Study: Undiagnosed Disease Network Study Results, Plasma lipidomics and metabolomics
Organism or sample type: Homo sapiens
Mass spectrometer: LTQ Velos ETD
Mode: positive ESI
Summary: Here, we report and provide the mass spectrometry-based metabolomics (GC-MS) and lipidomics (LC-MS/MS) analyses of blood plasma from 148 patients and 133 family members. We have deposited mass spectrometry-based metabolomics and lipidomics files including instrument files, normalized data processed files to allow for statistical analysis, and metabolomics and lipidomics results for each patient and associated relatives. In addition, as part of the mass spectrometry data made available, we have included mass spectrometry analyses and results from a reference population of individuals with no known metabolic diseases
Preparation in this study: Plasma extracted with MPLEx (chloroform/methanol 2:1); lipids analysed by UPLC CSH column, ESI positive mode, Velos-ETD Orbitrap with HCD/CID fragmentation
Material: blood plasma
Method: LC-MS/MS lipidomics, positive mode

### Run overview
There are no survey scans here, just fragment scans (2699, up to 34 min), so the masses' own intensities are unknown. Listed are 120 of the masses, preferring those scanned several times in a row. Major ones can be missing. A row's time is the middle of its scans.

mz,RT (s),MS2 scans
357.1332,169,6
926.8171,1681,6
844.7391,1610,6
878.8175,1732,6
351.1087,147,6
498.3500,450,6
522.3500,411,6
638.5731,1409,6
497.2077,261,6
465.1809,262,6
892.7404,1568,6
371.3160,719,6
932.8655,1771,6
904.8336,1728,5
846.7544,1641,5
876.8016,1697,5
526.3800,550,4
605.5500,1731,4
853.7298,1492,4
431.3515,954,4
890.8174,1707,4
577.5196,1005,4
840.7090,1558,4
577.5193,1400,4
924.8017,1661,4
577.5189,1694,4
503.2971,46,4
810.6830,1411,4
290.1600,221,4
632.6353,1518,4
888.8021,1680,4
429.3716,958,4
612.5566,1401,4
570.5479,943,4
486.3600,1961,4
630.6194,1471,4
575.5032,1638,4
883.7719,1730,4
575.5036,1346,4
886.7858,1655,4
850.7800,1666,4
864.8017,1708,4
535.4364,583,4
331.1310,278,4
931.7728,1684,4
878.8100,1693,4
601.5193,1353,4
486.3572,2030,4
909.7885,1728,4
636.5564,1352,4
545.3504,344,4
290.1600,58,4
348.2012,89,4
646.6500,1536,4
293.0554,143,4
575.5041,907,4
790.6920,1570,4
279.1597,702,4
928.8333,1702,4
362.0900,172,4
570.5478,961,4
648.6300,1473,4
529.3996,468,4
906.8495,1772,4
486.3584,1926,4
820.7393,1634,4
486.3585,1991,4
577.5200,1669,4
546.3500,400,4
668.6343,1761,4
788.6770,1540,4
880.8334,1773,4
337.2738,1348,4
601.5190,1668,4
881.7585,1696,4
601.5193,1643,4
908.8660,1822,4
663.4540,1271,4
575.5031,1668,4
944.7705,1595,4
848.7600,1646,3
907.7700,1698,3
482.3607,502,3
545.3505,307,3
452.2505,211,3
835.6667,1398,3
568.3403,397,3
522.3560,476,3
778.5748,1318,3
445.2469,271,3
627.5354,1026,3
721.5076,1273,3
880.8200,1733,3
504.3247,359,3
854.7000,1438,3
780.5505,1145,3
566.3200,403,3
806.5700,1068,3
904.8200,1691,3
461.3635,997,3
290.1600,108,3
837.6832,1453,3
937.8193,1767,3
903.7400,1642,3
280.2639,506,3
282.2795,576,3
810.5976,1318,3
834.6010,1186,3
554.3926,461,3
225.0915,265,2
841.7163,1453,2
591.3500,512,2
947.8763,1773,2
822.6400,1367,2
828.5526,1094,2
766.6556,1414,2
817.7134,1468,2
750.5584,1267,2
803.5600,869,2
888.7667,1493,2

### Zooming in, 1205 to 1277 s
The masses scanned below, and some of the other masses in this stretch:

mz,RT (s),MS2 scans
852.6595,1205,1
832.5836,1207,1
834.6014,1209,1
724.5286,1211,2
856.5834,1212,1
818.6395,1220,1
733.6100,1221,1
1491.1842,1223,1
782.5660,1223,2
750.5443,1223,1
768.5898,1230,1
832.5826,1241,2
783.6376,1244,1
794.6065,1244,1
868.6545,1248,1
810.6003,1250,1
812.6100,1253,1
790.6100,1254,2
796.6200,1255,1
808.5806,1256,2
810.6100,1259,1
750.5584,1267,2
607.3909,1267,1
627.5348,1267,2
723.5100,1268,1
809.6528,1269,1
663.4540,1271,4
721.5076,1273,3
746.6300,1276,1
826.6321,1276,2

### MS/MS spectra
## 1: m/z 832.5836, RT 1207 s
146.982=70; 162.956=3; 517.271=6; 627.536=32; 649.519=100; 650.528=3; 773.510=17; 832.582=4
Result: Ion formula C46H84NNaO8P+; adduct and structure open. (p = 0.91).
Fragment ions: 146.982 C2H5NaO4P+; 517.271 C27H43NaO6P+; 627.536 C41H71O4+; 773.510 C43H75NaO8P+; 832.582 C46H84NNaO8P+ precursor

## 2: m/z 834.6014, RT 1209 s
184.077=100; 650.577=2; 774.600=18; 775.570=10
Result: Ion C48H85NO8P+, likely [M+H]+ of C48H84NO8P; structure open. (p = 0.90).
Fragment ions: 184.077 C12H10NO+

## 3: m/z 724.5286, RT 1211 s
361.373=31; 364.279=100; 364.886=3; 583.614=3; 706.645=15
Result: Best ion formula, uncertain: C41H75NO7P+. This scan alone may not settle the call.

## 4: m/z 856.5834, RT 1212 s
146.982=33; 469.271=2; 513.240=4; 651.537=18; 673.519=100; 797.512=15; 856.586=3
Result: Appears at about the same time as scan 2, and the two masses fit one molecule, C48H84NO8P, as [M+H]+ there and [M+Na]+ here. Tentatively the lipid PC 40:6 (C48H84NO8P, [M+Na]+). (p = 0.61).
Fragment ions: 146.982 C2H5NaO4P+; 513.240 C27H39NaO6P+; 651.537 C43H71O4+; 797.512 C45H75NaO8P+; 856.586 C48H84NNaO8P+ precursor

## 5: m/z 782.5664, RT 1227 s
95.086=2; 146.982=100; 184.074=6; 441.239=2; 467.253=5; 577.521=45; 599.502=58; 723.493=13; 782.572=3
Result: [M+Na]+ of PC 34:1, C42H82NO8P. (p = 0.97).
Fragment ions: 146.982 C2H5NaO4P+; 467.253 C23H41NaO6P+; 577.521 C37H69O4+; 723.493 C39H73NaO8P+; 782.572 C42H82NNaO8P+ precursor

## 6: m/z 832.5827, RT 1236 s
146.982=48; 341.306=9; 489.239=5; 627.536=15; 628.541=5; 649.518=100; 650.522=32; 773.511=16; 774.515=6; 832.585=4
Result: Ion formula C46H84NNaO8P+; adduct and structure open. (p = 0.91). Likely class: Glycerophospholipids.
Fragment ions: 146.982 C2H5NaO4P+; 341.306 C21H41O3+; 489.239 C25H39NaO6P+; 627.536 C41H71O4+; 773.511 C43H75NaO8P+; 832.585 C46H84NNaO8P+ precursor

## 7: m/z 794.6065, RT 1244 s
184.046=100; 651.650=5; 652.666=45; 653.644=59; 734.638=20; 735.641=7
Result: Best ion formula, uncertain: C46H85NO7P+. This scan alone may not settle the call.

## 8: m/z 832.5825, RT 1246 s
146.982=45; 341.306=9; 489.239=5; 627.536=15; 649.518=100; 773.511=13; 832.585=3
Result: Tentatively the lipid PC 38:4 (C46H84NO8P, [M+Na]+). (p = 0.50).
Fragment ions: 146.982 C2H5NaO4P+; 341.306 C21H41O3+; 489.239 C25H39NaO6P+; 627.536 C41H71O4+; 773.511 C43H75NaO8P+; 832.585 C46H84NNaO8P+ precursor

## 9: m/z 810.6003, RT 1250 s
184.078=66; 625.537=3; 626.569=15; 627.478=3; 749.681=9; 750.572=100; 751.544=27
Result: Best ion formula, uncertain: C46H85NO8P+. This scan alone may not settle the call.

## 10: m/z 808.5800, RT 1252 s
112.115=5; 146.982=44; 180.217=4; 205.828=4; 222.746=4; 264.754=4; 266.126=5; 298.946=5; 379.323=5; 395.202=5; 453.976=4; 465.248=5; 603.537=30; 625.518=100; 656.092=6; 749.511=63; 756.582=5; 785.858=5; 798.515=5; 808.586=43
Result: Best ion formula, uncertain: C44H84NNaO8P+. (p = 0.64).
Fragment ions: 146.982 C2H5NaO4P+; 379.323 C24H43O3+; 603.537 C39H71O4+; 749.511 C41H75NaO8P+; 808.586 C44H84NNaO8P+ precursor

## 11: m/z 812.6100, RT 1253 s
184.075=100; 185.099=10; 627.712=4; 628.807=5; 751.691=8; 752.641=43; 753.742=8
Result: Best ion formula, uncertain: C46H85NO8P+. The selected precursor is its M+2 isotope peak.

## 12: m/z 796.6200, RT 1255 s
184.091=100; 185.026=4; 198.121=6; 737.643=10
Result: Best ion formula, uncertain: C46H87NO7P+. This scan alone may not settle the call. Much of the strong signal is not assigned to this ion.

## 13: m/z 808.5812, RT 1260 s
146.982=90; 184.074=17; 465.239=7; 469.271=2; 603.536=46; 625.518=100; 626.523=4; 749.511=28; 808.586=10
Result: Ion formula C44H84NNaO8P+; adduct and structure open. (p = 0.95).
Fragment ions: 146.982 C2H5NaO4P+; 465.239 C23H39NaO6P+; 603.536 C39H71O4+; 749.511 C41H75NaO8P+; 808.586 C44H84NNaO8P+ precursor

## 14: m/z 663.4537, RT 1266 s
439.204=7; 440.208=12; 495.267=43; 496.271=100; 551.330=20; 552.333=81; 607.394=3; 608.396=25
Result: Likely Tris(2,4-di-tert-butylphenyl)phosphate, CC(C)(C)c1ccc(OP(=O)(Oc2ccc(C(C)(C)C)cc2C(C)(C)C)Oc2ccc(C(C)(C)C)cc2C(C)(C)C)c(C(C)(C)C)c1 (C42H63O4P, [M+H]+).

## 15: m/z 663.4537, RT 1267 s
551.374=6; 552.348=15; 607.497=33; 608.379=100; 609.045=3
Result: Ion formula C42H64O4P+; adduct and structure open. This scan alone may not settle the call. Much of the strong signal is not assigned to this ion.

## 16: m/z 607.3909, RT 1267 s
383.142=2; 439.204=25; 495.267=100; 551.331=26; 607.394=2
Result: Ion C38H56O4P+, likely [M+H]+ of C38H55O4P; structure open. (p = 0.88).
Fragment ions: 439.204 C26H32O4P+; 495.267 C30H40O4P+; 551.331 C34H48O4P+; 607.394 C38H56O4P+ precursor
Candidates for C38H55O4P [M+H]+, with the chance of each: CC(C)(C)c1ccc(OP(=O)(Oc2ccc(C(C)(C)C)cc2C(C)(C)C)Oc2ccc(C(C)(C)C)cc2C(C)(C)C)cc1 (in silico), p=16%; (2-tert-butylphenyl) bis(2,4-ditert-butylphenyl) phosphate, CC(C)(C)c1ccc(OP(=O)(Oc2ccccc2C(C)(C)C)Oc2ccc(C(C)(C)C)cc2C(C)(C)C)c(C(C)(C)C)c1, p=4%; none of these, p=80%

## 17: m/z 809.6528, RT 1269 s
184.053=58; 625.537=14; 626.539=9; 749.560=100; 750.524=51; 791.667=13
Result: Best ion formula, uncertain: C47H90N2O6P+. This scan alone may not settle the call. Much of the strong signal is not assigned to this ion.

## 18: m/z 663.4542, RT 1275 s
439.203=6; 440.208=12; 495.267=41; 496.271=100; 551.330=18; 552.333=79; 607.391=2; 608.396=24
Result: Likely Tris(2,4-di-tert-butylphenyl)phosphate, CC(C)(C)c1ccc(OP(=O)(Oc2ccc(C(C)(C)C)cc2C(C)(C)C)Oc2ccc(C(C)(C)C)cc2C(C)(C)C)c(C(C)(C)C)c1 (C42H63O4P, [M+H]+).

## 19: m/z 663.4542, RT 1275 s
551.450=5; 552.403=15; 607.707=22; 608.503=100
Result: Ion formula C42H64O4P+; adduct and structure open. This scan alone may not settle the call. Much of the strong signal is not assigned to this ion.

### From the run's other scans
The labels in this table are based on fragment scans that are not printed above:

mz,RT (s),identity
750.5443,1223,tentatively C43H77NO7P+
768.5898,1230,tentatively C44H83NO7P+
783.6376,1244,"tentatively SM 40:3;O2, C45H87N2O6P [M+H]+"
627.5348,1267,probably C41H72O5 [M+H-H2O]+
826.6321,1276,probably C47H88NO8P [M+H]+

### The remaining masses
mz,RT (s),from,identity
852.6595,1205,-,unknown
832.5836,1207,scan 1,C46H84NNaO8P+
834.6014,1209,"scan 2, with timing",probably [M+H]+ of the molecule that gives 856.5834 (tentatively PC 40:6)
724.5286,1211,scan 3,tentatively C41H75NO7P+
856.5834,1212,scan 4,"tentatively PC 40:6, C48H84NO8P [M+Na]+"
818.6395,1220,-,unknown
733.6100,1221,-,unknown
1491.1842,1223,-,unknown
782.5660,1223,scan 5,"PC 34:1, C42H82NO8P [M+Na]+"
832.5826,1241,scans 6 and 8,"tentatively PC 38:4, C46H84NO8P [M+Na]+"
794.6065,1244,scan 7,tentatively C46H85NO7P+
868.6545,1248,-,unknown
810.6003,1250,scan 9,tentatively C46H85NO8P+
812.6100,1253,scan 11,perhaps an isotope peak of C46H85NO8P+
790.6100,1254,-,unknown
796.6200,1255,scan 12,tentatively C46H87NO7P+ (the spectrum may be mixed)
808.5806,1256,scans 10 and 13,tentatively C44H84NNaO8P+
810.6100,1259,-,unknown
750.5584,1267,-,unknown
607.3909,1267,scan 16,probably C38H55O4P [M+H]+
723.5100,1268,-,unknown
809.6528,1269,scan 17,tentatively C47H90N2O6P+ (the spectrum may be mixed)
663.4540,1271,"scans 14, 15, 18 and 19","likely Tris(2,4-di-tert-butylphenyl)phosphate, C42H63O4P [M+H]+, usually a lab contaminant"
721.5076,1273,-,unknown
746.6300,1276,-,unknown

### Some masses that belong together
- At 1212 s, 2 masses probably come from one molecule, tentatively PC 40:6 (C48H84NO8P): 856.5834 [M+Na]+ and 834.6014 [M+H]+.